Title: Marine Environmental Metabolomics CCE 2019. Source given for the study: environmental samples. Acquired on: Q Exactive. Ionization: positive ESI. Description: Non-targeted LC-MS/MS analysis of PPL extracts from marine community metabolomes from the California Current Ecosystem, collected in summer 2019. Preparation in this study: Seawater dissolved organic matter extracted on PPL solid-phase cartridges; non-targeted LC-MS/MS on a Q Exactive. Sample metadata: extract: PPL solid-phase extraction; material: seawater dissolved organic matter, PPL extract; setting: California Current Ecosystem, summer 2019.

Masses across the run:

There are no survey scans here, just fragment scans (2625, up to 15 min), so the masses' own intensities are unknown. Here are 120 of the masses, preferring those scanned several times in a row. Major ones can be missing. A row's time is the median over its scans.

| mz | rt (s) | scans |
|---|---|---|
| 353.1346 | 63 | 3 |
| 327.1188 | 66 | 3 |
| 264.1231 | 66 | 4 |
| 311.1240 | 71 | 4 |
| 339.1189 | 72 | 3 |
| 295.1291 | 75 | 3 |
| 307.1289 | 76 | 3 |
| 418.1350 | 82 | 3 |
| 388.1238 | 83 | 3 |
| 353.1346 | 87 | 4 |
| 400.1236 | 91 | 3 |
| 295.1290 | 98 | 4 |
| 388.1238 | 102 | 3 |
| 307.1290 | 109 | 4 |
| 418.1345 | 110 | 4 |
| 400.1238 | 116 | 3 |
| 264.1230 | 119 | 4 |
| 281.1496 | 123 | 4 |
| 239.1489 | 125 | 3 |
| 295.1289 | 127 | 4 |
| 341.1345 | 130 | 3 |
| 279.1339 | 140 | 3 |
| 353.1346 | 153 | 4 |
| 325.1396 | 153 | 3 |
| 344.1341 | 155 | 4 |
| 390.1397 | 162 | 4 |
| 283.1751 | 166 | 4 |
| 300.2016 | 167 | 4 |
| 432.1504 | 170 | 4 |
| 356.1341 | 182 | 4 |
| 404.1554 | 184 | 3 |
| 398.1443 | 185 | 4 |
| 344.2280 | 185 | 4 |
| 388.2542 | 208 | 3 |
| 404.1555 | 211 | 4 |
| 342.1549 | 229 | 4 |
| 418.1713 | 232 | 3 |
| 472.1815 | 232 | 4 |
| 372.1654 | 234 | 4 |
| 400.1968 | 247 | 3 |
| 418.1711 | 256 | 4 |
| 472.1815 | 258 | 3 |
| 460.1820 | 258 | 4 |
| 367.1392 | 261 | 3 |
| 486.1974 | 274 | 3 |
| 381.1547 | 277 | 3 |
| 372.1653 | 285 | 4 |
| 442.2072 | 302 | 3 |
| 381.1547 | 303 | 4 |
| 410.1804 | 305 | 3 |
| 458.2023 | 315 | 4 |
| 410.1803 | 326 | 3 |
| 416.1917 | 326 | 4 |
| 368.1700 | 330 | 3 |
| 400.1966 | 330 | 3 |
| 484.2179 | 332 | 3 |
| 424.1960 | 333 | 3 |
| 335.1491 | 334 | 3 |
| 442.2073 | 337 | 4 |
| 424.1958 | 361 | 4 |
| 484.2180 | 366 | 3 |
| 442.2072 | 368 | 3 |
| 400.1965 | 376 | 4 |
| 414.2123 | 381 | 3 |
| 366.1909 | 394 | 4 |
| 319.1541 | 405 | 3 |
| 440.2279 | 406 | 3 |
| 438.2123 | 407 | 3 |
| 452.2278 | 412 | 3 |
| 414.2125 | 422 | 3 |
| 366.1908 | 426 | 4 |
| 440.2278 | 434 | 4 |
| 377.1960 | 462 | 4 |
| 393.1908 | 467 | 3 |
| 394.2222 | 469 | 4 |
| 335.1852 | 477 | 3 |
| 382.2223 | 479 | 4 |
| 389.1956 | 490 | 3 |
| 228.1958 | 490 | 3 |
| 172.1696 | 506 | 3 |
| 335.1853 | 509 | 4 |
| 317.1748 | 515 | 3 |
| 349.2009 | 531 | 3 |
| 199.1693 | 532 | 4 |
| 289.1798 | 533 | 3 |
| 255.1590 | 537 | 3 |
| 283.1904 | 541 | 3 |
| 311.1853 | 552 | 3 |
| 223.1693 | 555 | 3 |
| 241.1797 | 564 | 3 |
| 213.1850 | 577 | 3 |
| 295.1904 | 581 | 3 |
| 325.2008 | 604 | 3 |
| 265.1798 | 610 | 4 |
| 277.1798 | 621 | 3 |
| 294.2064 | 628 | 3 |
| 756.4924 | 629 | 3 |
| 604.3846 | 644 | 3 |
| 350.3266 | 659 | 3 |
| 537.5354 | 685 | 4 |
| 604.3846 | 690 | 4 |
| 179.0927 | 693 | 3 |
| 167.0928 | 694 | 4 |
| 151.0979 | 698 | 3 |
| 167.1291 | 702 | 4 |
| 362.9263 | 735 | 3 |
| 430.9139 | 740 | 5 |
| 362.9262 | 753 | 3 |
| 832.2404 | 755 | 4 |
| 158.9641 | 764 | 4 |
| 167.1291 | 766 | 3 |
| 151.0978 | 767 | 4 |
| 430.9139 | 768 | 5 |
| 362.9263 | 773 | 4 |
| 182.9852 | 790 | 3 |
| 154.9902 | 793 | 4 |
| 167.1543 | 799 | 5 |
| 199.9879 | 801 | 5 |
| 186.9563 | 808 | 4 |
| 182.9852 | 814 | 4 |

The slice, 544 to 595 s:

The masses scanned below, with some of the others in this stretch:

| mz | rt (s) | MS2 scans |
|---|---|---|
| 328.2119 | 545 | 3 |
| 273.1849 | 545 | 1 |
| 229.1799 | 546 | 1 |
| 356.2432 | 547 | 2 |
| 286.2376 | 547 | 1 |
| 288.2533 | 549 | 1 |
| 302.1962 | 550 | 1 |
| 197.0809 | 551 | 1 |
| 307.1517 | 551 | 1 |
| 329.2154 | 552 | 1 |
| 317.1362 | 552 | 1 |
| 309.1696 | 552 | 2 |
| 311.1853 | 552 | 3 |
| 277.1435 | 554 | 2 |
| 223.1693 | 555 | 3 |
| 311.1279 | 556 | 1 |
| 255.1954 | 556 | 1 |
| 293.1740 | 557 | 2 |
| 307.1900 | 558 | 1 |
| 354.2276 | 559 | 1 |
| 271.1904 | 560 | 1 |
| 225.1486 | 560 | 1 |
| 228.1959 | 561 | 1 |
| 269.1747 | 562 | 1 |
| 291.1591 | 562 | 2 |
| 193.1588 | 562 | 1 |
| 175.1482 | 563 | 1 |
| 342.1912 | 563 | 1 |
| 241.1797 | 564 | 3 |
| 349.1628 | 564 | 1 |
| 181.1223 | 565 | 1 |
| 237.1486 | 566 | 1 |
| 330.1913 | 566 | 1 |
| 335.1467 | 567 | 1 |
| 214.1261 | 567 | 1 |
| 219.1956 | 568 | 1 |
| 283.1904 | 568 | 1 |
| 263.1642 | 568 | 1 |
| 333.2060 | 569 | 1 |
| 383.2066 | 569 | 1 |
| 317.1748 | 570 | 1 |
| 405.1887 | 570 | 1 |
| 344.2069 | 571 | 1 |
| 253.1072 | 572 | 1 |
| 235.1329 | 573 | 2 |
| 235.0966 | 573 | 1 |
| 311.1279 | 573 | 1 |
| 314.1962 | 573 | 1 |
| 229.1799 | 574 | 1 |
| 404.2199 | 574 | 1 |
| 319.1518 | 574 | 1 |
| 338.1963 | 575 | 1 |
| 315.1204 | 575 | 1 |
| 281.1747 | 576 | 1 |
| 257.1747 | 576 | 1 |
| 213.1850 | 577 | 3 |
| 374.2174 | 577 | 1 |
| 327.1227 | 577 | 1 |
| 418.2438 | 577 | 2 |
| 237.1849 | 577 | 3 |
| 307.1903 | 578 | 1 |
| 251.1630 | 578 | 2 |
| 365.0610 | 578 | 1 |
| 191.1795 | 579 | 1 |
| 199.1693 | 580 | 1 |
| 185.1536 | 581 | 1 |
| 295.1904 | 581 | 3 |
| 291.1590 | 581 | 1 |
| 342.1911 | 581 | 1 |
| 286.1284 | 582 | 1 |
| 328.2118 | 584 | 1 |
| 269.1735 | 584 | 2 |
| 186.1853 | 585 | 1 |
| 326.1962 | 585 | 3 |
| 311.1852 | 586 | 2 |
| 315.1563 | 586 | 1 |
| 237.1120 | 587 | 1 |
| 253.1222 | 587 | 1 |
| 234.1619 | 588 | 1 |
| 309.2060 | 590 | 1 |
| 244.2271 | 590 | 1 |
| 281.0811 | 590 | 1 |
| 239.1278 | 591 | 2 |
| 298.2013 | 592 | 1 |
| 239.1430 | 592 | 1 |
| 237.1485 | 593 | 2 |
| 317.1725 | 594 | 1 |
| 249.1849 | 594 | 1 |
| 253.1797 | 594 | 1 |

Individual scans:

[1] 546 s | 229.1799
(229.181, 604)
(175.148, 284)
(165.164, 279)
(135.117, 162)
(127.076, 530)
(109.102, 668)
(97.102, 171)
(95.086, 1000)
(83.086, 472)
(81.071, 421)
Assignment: Ion C13H25O3+, likely [M+H]+ of C13H24O3; structure open.
Peak formulas, by exact mass:
  m/z 81.071 C6H9+ (C7H16O3 lost)
  m/z 83.086 C6H11+ (C7H14O3 lost)
  m/z 95.086 C7H11+ (C6H14O3 lost)
  m/z 97.102 C7H13+ (C6H12O3 lost)
  m/z 109.102 C8H13+ (C5H12O3 lost)
  m/z 127.076 C7H11O2+ (C6H14O lost)
  m/z 135.117 C10H15+
  m/z 165.164 C12H21+ (CH2O2 + H2O lost)
  m/z 175.148 C13H19+ (3 H2O lost)
  m/z 229.181 C13H25O3+ (precursor)
Structure candidates for C13H24O3 [M+H]+, most likely first:
  12-keto tridecanoic acid, CC(=O)CCCCCCCCCCC(=O)O, p=15%
  none of these, p=85%

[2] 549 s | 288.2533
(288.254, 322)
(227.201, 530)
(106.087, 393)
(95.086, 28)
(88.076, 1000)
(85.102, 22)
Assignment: Putatively Lauryl diethanolamide (C16H33NO3, [M+H]+): CCCCCCCCCCCC(=O)N(CCO)CCO The spectrum does not place double bonds or branches. Class: Fatty Acyls.
Peak formulas, by exact mass:
  m/z 85.102 C6H13+
  m/z 88.076 C4H10NO+
  m/z 95.086 C7H11+
  m/z 106.087 C4H12NO2+ (C12H22O lost)
  m/z 227.201 C14H27O2+ (C2H7NO lost)
  m/z 288.254 C16H34NO3+ (precursor)

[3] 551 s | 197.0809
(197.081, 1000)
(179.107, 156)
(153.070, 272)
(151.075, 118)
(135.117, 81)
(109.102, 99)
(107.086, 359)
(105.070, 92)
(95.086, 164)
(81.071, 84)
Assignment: Ion formula C10H13O4+; adduct and structure open.
Peak formulas, by exact mass:
  m/z 81.071 C6H9+ (C4H4O4 lost)
  m/z 95.086 C7H11+ (C3H2O4 lost)
  m/z 105.070 C8H9+ (C2H4O4 lost)
  m/z 107.086 C8H11+ (C2H2O4 lost)
  m/z 109.102 C8H13+ (C2O4 lost)
  m/z 151.075 C9H11O2+ (CH2O2 lost)
  m/z 197.081 C10H13O4+ (precursor)

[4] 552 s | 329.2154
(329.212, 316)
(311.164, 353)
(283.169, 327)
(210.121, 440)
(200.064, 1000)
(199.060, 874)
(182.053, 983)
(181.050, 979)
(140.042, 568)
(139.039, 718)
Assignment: Ion formula C17H30NO5+; adduct and structure open. The selected precursor is its M+1 isotope peak.

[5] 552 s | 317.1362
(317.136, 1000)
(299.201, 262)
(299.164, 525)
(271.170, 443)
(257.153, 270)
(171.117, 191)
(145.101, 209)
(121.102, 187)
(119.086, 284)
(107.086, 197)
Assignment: Ion C16H22NaO5+, likely [M+Na]+ of C16H22O5; structure open.
Peak formulas, by exact mass:
  m/z 107.086 C8H11+
  m/z 119.086 C9H11+ (C7H11NaO5 lost)
  m/z 121.102 C9H13+ (C7H9NaO5 lost)
  m/z 145.101 C11H13+ (C5H9NaO5 lost)
  m/z 171.117 C13H15+ (C3H7NaO5 lost)
  m/z 317.136 C16H22NaO5+ (precursor)

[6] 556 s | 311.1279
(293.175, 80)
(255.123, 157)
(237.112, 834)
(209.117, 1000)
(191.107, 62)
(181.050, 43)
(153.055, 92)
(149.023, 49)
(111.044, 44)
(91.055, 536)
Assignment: Best ion formula, uncertain: C19H19O4+.

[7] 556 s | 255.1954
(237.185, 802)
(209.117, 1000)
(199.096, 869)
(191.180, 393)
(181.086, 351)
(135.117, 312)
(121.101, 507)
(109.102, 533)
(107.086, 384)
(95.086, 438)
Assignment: Ion formula C15H27O3+; adduct and structure open.
Peak formulas, by exact mass:
  m/z 95.086 C7H11+ (C8H16O3 lost)
  m/z 107.086 C8H11+ (C7H16O3 lost)
  m/z 109.102 C8H13+ (C7H14O3 lost)
  m/z 121.101 C9H13+ (C6H14O3 lost)
  m/z 135.117 C10H15+ (C5H12O3 lost)
  m/z 191.180 C14H23+ (CH2O2 + H2O lost)
  m/z 237.185 C15H25O2+ (H2O lost)

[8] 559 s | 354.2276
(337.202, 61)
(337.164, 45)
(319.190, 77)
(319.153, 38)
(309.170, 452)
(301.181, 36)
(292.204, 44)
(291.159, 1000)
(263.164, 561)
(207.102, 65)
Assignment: Ion formula C19H32NO5+; adduct and structure open.
Peak formulas, by exact mass:
  m/z 207.102 C12H15O3+ (C7H17NO2 lost)
  m/z 263.164 C16H23O3+ (C3H9NO2 lost)
  m/z 291.159 C17H23O4+
  m/z 309.170 C17H25O5+ (C2H7N lost)
  m/z 337.202 C19H29O5+ (NH3 lost)

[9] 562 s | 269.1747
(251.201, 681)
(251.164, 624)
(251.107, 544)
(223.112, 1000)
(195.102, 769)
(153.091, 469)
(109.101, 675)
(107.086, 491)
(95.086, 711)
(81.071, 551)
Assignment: Ion formula C15H25O4+; adduct and structure open.
Peak formulas, by exact mass:
  m/z 81.071 C6H9+ (C9H16O4 lost)
  m/z 95.086 C7H11+ (C8H14O4 lost)
  m/z 107.086 C8H11+ (C7H14O4 lost)
  m/z 109.101 C8H13+ (C7H12O4 lost)
  m/z 153.091 C9H13O2+ (C6H12O2 lost)
  m/z 195.102 C11H15O3+ (C4H10O lost)
  m/z 251.164 C15H23O3+ (H2O lost)

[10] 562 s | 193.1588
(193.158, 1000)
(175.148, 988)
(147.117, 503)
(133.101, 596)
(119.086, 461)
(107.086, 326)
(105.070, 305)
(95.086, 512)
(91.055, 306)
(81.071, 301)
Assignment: Ion formula C13H21O+; adduct and structure open. Possibly formed in the source.
Peak formulas, by exact mass:
  m/z 81.071 C6H9+ (C7H12O lost)
  m/z 91.055 C7H7+ (C6H14O lost)
  m/z 95.086 C7H11+ (C6H10O lost)
  m/z 105.070 C8H9+ (C5H12O lost)
  m/z 107.086 C8H11+ (C5H10O lost)
  m/z 119.086 C9H11+ (C4H10O lost)
  m/z 133.101 C10H13+ (C3H8O lost)
  m/z 147.117 C11H15+ (C2H6O lost)
  m/z 175.148 C13H19+ (H2O lost)
  m/z 193.158 C13H21O+ (precursor)

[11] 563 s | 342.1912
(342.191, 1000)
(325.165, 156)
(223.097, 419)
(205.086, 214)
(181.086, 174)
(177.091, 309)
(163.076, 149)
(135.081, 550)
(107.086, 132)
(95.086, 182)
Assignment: Ion C17H28NO6+, likely [M+NH4]+ of C17H24O6; structure open.
Peak formulas, by exact mass:
  m/z 95.086 C7H11+
  m/z 107.086 C8H11+
  m/z 135.081 C9H11O+
  m/z 163.076 C10H11O2+ (C7H17NO4 lost)
  m/z 177.091 C11H13O2+ (C6H15NO4 lost)
  m/z 181.086 C10H13O3+ (C7H15NO3 lost)
  m/z 223.097 C12H15O4+ (C5H13NO2 lost)
  m/z 325.165 C17H25O6+ (NH3 lost)
  m/z 342.191 C17H28NO6+ (precursor)

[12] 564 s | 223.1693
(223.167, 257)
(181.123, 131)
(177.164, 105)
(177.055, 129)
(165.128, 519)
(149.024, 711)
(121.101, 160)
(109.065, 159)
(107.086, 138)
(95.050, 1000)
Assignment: Ion C14H23O2+, likely [M+H]+ of C14H22O2; structure open.
Peak formulas, by exact mass:
  m/z 95.050 C6H7O+ (C8H16O lost)
  m/z 107.086 C8H11+ (C6H12O2 lost)
  m/z 109.065 C7H9O+ (C7H14O lost)
  m/z 121.101 C9H13+ (C5H10O2 lost)
  m/z 165.128 C11H17O+ (C3H6O lost)
  m/z 177.164 C13H21+ (CH2O2 lost)
  m/z 181.123 C11H17O2+ (C3H6 lost)

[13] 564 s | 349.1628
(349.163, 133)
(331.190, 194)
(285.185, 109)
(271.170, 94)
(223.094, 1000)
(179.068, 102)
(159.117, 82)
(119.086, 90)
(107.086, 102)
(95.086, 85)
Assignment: Best ion formula, uncertain: C17H26NaO6+. Another ion of the same compound would help confirm this.
Peak formulas, by exact mass:
  m/z 95.086 C7H11+
  m/z 107.086 C8H11+
  m/z 119.086 C9H11+
  m/z 159.117 C12H15+ (C5H11NaO6 lost)
  m/z 179.068 C8H12NaO3+ (C9H14O3 lost)
  m/z 223.094 C10H16NaO4+ (C7H10O2 lost)
  m/z 349.163 C17H26NaO6+ (precursor)

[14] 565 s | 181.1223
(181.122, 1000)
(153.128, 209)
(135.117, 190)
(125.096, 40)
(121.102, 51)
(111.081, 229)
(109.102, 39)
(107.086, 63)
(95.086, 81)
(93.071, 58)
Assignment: Ion formula C11H17O2+; adduct and structure open.
Peak formulas, by exact mass:
  m/z 93.071 C7H9+ (C4H8O2 lost)
  m/z 95.086 C7H11+ (C4H6O2 lost)
  m/z 107.086 C8H11+ (C3H6O2 lost)
  m/z 109.102 C8H13+ (C3H4O2 lost)
  m/z 111.081 C7H11O+ (C4H6O lost)
  m/z 121.102 C9H13+ (C2H4O2 lost)
  m/z 125.096 C8H13O+ (C3H4O lost)
  m/z 135.117 C10H15+ (CH2O2 lost)
  m/z 153.128 C10H17O+ (CO lost)
  m/z 181.122 C11H17O2+ (precursor)

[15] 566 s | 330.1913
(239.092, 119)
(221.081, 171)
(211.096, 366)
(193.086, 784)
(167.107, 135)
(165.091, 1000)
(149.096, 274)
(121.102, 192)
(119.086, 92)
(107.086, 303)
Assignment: Ion C16H28NO6+, likely [M+NH4]+ of C16H24O6; structure open.
Peak formulas, by exact mass:
  m/z 107.086 C8H11+
  m/z 119.086 C9H11+
  m/z 121.102 C9H13+
  m/z 149.096 C10H13O+ (C6H15NO5 lost)
  m/z 165.091 C10H13O2+ (C6H15NO4 lost)
  m/z 167.107 C10H15O2+ (C6H13NO4 lost)
  m/z 211.096 C11H15O4+ (C5H13NO2 lost)

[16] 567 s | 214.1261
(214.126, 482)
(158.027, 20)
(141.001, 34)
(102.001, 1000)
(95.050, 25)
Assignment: Octhilinone, CCCCCCCCn1sccc1=O; C11H19NOS, [M+H]+. No standard was run.
Peak formulas, by exact mass:
  m/z 102.001 C3H4NOS+ (C8H16 lost)
  m/z 214.126 C11H20NOS+ (precursor)
Structure candidates for C11H19NOS [M+H]+, most likely first:
  Octhilinone, CCCCCCCCn1sccc1=O, p=97%
  none of these, p=3%

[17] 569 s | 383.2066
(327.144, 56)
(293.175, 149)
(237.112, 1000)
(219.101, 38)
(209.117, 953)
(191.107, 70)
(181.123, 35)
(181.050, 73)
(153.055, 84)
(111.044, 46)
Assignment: Best ion formula, uncertain: C20H31O7+.
Peak formulas, by exact mass:
  m/z 111.044 C6H7O2+
  m/z 153.055 C8H9O3+
  m/z 181.050 C9H9O4+
  m/z 191.107 C12H15O2+ (C8H16O5 lost)
  m/z 209.117 C12H17O3+ (C8H14O4 lost)
  m/z 237.112 C13H17O4+ (C7H14O3 lost)
  m/z 293.175 C17H25O4+ (C3H6O3 lost)

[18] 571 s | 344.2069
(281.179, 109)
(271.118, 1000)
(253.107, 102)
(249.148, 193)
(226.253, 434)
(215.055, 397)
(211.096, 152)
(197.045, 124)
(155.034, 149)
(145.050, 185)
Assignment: Best ion formula, uncertain: C17H30NO6+.
Peak formulas, by exact mass:
  m/z 145.050 C6H9O4+ (C11H21NO2 lost)
  m/z 155.034 C7H7O4+ (C10H23NO2 lost)
  m/z 211.096 C11H15O4+ (C6H15NO2 lost)
  m/z 215.055 C9H11O6+ (C8H19N lost)
  m/z 249.148 C15H21O3+
  m/z 271.118 C13H19O6+ (C4H11N lost)

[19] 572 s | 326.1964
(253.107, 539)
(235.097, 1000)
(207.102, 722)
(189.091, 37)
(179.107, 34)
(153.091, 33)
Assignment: Ion C17H28NO5+, likely [M+NH4]+ of C17H24O5; structure open.
Peak formulas, by exact mass:
  m/z 207.102 C12H15O3+ (C5H13NO2 lost)
  m/z 253.107 C13H17O5+ (C4H11N lost)

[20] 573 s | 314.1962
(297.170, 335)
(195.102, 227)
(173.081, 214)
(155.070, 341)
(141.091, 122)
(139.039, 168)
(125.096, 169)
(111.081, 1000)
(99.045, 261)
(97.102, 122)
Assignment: Best ion formula, uncertain: C16H28NO5+.
Peak formulas, by exact mass:
  m/z 97.102 C7H13+
  m/z 99.045 C5H7O2+
  m/z 111.081 C7H11O+
  m/z 125.096 C8H13O+ (C8H15NO4 lost)
  m/z 139.039 C7H7O3+ (C9H21NO2 lost)
  m/z 141.091 C8H13O2+ (C8H15NO3 lost)
  m/z 155.070 C8H11O3+ (C8H17NO2 lost)
  m/z 173.081 C8H13O4+ (C8H15NO lost)
  m/z 195.102 C11H15O3+ (C5H13NO2 lost)
  m/z 297.170 C16H25O5+ (NH3 lost)

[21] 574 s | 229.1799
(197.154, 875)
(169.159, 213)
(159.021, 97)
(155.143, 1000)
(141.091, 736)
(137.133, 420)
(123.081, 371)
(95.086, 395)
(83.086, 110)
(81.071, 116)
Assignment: Ion formula C13H25O3+; adduct and structure open.
Peak formulas, by exact mass:
  m/z 81.071 C6H9+ (C7H16O3 lost)
  m/z 83.086 C6H11+ (C7H14O3 lost)
  m/z 95.086 C7H11+ (C6H14O3 lost)
  m/z 123.081 C8H11O+
  m/z 137.133 C10H17+ (C3H8O3 lost)
  m/z 141.091 C8H13O2+ (C5H12O lost)
  m/z 155.143 C10H19O+ (C3H6O2 lost)
  m/z 169.159 C11H21O+ (C2H4O2 lost)
  m/z 197.154 C12H21O2+ (CH4O lost)

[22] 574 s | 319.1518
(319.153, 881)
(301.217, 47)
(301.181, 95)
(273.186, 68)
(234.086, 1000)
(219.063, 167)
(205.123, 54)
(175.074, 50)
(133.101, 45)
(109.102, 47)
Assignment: Ion C16H24NaO5+, likely [M+Na]+ of C16H24O5; structure open.
Peak formulas, by exact mass:
  m/z 109.102 C8H13+
  m/z 133.101 C10H13+ (C6H11NaO5 lost)
  m/z 175.074 C9H12NaO2+ (C7H12O3 lost)
  m/z 205.123 C13H17O2+ (C3H7NaO3 lost)
  m/z 219.063 C10H12NaO4+ (C6H12O lost)
  m/z 234.086 C11H15NaO4+•
  m/z 319.153 C16H24NaO5+ (precursor)

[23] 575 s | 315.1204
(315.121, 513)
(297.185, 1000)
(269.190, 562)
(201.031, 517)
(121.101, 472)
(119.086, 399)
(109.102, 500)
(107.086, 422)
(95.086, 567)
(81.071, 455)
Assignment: Ion formula C16H20NaO5+; adduct and structure open. Another ion of the same compound would help confirm this.
Peak formulas, by exact mass:
  m/z 81.071 C6H9+
  m/z 95.086 C7H11+
  m/z 107.086 C8H11+
  m/z 109.102 C8H13+
  m/z 119.086 C9H11+ (C7H9NaO5 lost)
  m/z 121.101 C9H13+ (C7H7NaO5 lost)
  m/z 315.121 C16H20NaO5+ (precursor)

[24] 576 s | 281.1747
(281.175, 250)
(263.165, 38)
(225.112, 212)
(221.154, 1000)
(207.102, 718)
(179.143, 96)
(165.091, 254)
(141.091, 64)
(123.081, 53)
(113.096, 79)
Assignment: Ion C16H25O4+, likely [M+H]+ of C16H24O4; structure open.
Peak formulas, by exact mass:
  m/z 113.096 C7H13O+ (C9H12O3 lost)
  m/z 123.081 C8H11O+ (C8H14O3 lost)
  m/z 141.091 C8H13O2+ (C8H12O2 lost)
  m/z 165.091 C10H13O2+ (C6H12O2 lost)
  m/z 179.143 C12H19O+ (C4H6O3 lost)
  m/z 207.102 C12H15O3+ (C4H10O lost)
  m/z 221.154 C14H21O2+ (C2H4O2 lost)
  m/z 225.112 C12H17O4+ (C4H8 lost)
  m/z 281.175 C16H25O4+ (precursor)

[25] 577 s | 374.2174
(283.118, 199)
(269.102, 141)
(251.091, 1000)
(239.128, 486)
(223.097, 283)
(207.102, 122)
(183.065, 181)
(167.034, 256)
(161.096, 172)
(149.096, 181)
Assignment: Ion C18H32NO7+, likely [M+NH4]+ of C18H28O7; structure open. Some main peaks are unassigned, so the spectrum may be mixed.

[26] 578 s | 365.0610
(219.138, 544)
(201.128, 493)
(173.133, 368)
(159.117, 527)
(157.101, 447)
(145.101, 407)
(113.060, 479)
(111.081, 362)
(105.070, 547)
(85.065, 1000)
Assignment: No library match. Tentative formulas, best first: C15H18BrN4O2+, score 0.50. By mass alone: 159.117 C12H15+, 157.101 C12H13+, 145.101 C11H13+, 113.060 C6H9O2+, 111.081 C7H11O+, 105.070 C8H9+, 85.065 C5H9O+.

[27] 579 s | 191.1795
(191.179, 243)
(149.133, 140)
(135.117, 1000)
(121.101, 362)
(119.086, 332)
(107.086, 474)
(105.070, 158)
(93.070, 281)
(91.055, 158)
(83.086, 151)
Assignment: Ion formula C14H23+; adduct and structure open.
Peak formulas, by exact mass:
  m/z 83.086 C6H11+ (C8H12 lost)
  m/z 91.055 C7H7+ (C7H16 lost)
  m/z 93.070 C7H9+ (C7H14 lost)
  m/z 105.070 C8H9+ (C6H14 lost)
  m/z 107.086 C8H11+ (C6H12 lost)
  m/z 119.086 C9H11+ (C5H12 lost)
  m/z 121.101 C9H13+ (C5H10 lost)
  m/z 135.117 C10H15+ (C4H8 lost)
  m/z 149.133 C11H17+ (C3H6 lost)
  m/z 191.179 C14H23+ (precursor)

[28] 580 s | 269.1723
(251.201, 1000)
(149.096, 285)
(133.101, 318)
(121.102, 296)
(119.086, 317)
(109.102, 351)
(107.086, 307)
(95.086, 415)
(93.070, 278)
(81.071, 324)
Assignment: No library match. No formula scored well.

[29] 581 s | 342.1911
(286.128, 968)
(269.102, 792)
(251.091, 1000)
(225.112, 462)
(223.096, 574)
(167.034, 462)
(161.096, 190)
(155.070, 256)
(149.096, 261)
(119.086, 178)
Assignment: Ion C17H28NO6+, likely [M+NH4]+ of C17H24O6; structure open.
Peak formulas, by exact mass:
  m/z 119.086 C9H11+
  m/z 149.096 C10H13O+ (C7H15NO5 lost)
  m/z 155.070 C8H11O3+ (C9H17NO3 lost)
  m/z 161.096 C11H13O+ (C6H15NO5 lost)
  m/z 167.034 C8H7O4+ (C9H21NO2 lost)
  m/z 223.096 C12H15O4+ (C5H13NO2 lost)
  m/z 225.112 C12H17O4+ (C5H11NO2 lost)

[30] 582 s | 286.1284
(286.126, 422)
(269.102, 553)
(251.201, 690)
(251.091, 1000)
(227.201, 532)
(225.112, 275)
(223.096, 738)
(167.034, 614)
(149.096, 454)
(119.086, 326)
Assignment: Best ion formula, uncertain: C13H20NO6+.
Peak formulas, by exact mass:
  m/z 119.086 C9H11+ (C4H9NO6 lost)
  m/z 149.096 C10H13O+ (C3H7NO5 lost)
  m/z 167.034 C8H7O4+ (C5H13NO2 lost)
  m/z 223.096 C12H15O4+ (CH5NO2 lost)
  m/z 251.091 C13H15O5+ (H2O + NH3 lost)
  m/z 269.102 C13H17O6+ (NH3 lost)
  m/z 286.126 C13H20NO6+ (precursor)

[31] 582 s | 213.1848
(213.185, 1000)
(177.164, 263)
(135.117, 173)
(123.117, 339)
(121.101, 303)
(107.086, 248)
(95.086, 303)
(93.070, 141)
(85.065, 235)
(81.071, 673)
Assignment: Ion C13H25O2+, likely [M+H]+ of C13H24O2; structure open.
Peak formulas, by exact mass:
  m/z 81.071 C6H9+ (C7H16O2 lost)
  m/z 85.065 C5H9O+ (C8H16O lost)
  m/z 93.070 C7H9+
  m/z 95.086 C7H11+ (C6H14O2 lost)
  m/z 107.086 C8H11+
  m/z 123.117 C9H15+ (C4H10O2 lost)
  m/z 135.117 C10H15+
  m/z 177.164 C13H21+ (2 H2O lost)
  m/z 213.185 C13H25O2+ (precursor)

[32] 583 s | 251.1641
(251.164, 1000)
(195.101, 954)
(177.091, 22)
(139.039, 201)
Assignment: Tentatively 3,5-Di-Tert-Butyl-4-Hydroxybenzoic Acid, CC(C)(C)c1cc(C(=O)O)cc(C(C)(C)C)c1O (C15H22O3, [M+H]+). Likely class: Benzene and substituted derivatives.
Peak formulas, by exact mass:
  m/z 139.039 C7H7O3+ (C8H16 lost)
  m/z 195.101 C11H15O3+ (C4H8 lost)
  m/z 251.164 C15H23O3+ (precursor)
Structure candidates for C15H22O3 [M+H]+, most likely first:
  3,5-Di-Tert-Butyl-4-Hydroxybenzoic Acid, CC(C)(C)c1cc(C(=O)O)cc(C(C)(C)C)c1O, p=57%
  none of these, p=43%

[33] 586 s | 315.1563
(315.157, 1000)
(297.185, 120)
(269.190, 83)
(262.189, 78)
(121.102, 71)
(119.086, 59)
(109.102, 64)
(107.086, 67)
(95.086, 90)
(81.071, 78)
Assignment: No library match. No formula scored well. By mass alone: 121.102 C9H13+, 119.086 C9H11+, 109.102 C8H13+, 107.086 C8H11+, 95.086 C7H11+, 81.071 C6H9+.

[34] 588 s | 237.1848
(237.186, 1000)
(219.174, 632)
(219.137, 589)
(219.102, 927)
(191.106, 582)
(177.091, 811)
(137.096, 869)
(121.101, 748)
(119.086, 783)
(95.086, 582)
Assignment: Ion C15H25O2+, likely [M+H]+ of C15H24O2; structure open.
Peak formulas, by exact mass:
  m/z 95.086 C7H11+ (C8H14O2 lost)
  m/z 119.086 C9H11+ (C6H14O2 lost)
  m/z 121.101 C9H13+ (C6H12O2 lost)
  m/z 137.096 C9H13O+ (C6H12O lost)
  m/z 237.186 C15H25O2+ (precursor)

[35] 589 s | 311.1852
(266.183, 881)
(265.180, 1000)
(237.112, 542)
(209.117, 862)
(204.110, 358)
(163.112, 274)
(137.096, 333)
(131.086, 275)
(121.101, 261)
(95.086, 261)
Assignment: Ion C17H27O5+, likely [M+H]+ of C17H26O5; structure open.
Peak formulas, by exact mass:
  m/z 95.086 C7H11+
  m/z 121.101 C9H13+ (C8H14O5 lost)
  m/z 131.086 C10H11+ (C7H16O5 lost)
  m/z 137.096 C9H13O+ (C8H14O4 lost)
  m/z 163.112 C11H15O+ (C6H12O4 lost)
  m/z 209.117 C12H17O3+ (C5H10O2 lost)
  m/z 265.180 C16H25O3+ (CH2O2 lost)

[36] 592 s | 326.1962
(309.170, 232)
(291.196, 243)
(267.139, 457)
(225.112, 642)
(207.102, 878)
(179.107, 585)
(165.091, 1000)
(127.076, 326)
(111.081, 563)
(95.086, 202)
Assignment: Ion C17H28NO5+, likely [M+NH4]+ of C17H24O5; structure open.
Peak formulas, by exact mass:
  m/z 95.086 C7H11+
  m/z 111.081 C7H11O+
  m/z 127.076 C7H11O2+ (C10H17NO3 lost)
  m/z 165.091 C10H13O2+ (C7H15NO3 lost)
  m/z 179.107 C11H15O2+ (C6H13NO3 lost)
  m/z 207.102 C12H15O3+ (C5H13NO2 lost)
  m/z 225.112 C12H17O4+ (C5H11NO lost)
Structure candidates for C17H24O5 [M+NH4]+, most likely first:
  CC(=O)C1(O)C(O)=C(C(=O)CC(C)C)C(=O)C1CC=C(C)C, p=15%
  none of these, p=85%

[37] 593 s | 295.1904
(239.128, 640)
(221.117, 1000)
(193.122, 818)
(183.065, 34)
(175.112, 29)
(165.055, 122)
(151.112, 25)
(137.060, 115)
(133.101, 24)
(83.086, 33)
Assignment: Ion C17H27O4+, likely [M+H]+ of C17H26O4; structure open.
Peak formulas, by exact mass:
  m/z 137.060 C8H9O2+ (C9H18O2 lost)
  m/z 165.055 C9H9O3+ (C8H18O lost)
  m/z 193.122 C12H17O2+ (C5H10O2 lost)
  m/z 221.117 C13H17O3+ (C4H10O lost)
  m/z 239.128 C13H19O4+ (C4H8 lost)

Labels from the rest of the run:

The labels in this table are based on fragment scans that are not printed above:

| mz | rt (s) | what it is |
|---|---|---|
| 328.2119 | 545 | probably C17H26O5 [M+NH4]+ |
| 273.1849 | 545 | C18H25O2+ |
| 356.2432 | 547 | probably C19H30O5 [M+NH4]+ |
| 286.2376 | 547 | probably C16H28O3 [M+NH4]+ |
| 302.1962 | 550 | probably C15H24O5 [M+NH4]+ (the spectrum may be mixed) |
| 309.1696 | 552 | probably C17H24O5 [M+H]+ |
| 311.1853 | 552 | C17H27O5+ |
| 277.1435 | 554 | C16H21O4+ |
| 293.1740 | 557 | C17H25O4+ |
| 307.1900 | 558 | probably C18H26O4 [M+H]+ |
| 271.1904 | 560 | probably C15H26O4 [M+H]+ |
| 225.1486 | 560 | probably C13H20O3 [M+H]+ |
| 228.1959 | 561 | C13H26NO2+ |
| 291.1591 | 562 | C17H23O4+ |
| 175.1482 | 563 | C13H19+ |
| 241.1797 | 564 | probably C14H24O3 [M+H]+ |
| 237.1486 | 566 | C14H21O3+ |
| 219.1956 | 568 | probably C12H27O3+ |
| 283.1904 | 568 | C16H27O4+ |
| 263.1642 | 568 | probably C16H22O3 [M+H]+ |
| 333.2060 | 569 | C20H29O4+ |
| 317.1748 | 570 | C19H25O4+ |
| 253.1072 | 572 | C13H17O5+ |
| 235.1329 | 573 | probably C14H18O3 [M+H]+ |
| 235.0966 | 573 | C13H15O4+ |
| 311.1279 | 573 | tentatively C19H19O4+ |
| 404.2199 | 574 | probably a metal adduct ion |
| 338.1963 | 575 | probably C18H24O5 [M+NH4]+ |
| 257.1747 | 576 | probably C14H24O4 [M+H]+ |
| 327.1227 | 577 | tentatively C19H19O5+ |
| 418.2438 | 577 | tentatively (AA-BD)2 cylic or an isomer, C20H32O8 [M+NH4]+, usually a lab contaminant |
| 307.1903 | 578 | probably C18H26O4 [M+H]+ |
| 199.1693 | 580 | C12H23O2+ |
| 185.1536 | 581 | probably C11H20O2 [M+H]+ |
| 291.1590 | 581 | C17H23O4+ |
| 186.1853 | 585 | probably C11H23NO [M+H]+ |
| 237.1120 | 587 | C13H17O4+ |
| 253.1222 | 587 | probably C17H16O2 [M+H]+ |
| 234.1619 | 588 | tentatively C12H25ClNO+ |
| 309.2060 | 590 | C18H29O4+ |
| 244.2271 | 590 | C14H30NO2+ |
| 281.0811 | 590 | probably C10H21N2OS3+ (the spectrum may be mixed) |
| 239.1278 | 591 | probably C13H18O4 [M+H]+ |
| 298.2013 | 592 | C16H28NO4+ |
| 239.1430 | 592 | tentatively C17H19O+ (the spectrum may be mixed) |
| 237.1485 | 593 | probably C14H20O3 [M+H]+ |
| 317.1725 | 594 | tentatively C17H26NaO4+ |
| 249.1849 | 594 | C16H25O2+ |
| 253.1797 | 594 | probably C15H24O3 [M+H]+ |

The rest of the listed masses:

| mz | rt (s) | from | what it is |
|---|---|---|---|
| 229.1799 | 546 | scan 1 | probably C13H24O3 [M+H]+ |
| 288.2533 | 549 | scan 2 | putatively Lauryl diethanolamide or an isomer, C16H33NO3 [M+H]+, usually a lab contaminant |
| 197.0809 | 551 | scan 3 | C10H13O4+ |
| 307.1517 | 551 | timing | probably [M+Na]+ of the molecule that gives 302.1962 (C15H24O5) |
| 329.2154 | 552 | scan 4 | perhaps an isotope peak of C17H30NO5+ |
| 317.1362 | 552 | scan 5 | probably C16H22O5 [M+Na]+ |
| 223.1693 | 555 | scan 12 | probably C14H22O2 [M+H]+ |
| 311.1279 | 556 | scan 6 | tentatively C19H19O4+ |
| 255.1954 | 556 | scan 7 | C15H27O3+ |
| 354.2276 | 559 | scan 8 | C19H32NO5+ |
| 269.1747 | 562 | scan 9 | C15H25O4+ |
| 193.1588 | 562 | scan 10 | C13H21O+ |
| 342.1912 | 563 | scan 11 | probably C17H24O6 [M+NH4]+ |
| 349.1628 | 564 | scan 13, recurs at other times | tentatively C17H26NaO6+ (perhaps background, or a peak's tail) |
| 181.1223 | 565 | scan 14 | C11H17O2+ |
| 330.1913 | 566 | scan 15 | probably C16H24O6 [M+NH4]+ |
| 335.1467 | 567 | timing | probably [M+Na]+ of the molecule that gives 330.1913 (C16H24O6) |
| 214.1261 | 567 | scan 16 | Octhilinone, C11H19NOS [M+H]+, usually a lab contaminant |
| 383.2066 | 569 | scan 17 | tentatively C20H31O7+ |
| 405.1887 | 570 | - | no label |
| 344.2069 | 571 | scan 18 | tentatively C17H30NO6+ |
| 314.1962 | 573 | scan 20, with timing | probably [M+NH4]+ of the molecule that gives 319.1518 (C16H24O5) |
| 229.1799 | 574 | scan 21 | C13H25O3+ |
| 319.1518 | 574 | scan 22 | probably C16H24O5 [M+Na]+ |
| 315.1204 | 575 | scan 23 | probably C16H20NaO5+ |
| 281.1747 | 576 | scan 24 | probably C16H24O4 [M+H]+ |
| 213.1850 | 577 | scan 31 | probably C13H24O2 [M+H]+ |
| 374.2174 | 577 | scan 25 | probably C18H28O7 [M+NH4]+ (the spectrum may be mixed) |
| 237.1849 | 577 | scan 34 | probably C15H24O2 [M+H]+ |
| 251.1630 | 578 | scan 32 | tentatively 3,5-Di-Tert-Butyl-4-Hydroxybenzoic Acid, C15H22O3 [M+H]+, usually a lab contaminant |
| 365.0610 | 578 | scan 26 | no label |
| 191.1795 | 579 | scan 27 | C14H23+ |
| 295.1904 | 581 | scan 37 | probably C17H26O4 [M+H]+ |
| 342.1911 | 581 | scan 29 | probably C17H24O6 [M+NH4]+ |
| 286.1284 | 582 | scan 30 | tentatively C13H20NO6+ |
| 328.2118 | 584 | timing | probably [M+NH4]+ of the molecule that gives 311.1852 (C17H26O5) |
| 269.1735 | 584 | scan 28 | no label |
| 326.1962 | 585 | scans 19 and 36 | probably C17H24O5 [M+NH4]+ |
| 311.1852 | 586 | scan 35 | probably C17H26O5 [M+H]+ |
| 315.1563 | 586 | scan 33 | no label |

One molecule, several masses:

- At 550 s, 2 masses probably come from one molecule, C15H24O5: 302.1962 [M+NH4]+ and 307.1517 [M+Na]+.
- At 566 s, 2 masses probably come from one molecule, C16H24O6: 330.1913 [M+NH4]+ and 335.1467 [M+Na]+.
- At 574 s, 2 masses probably come from one molecule, C16H24O5: 319.1518 [M+Na]+ and 314.1962 [M+NH4]+.
- At 586 s, 2 masses probably come from one molecule, C17H26O5: 311.1852 [M+H]+ and 328.2118 [M+NH4]+.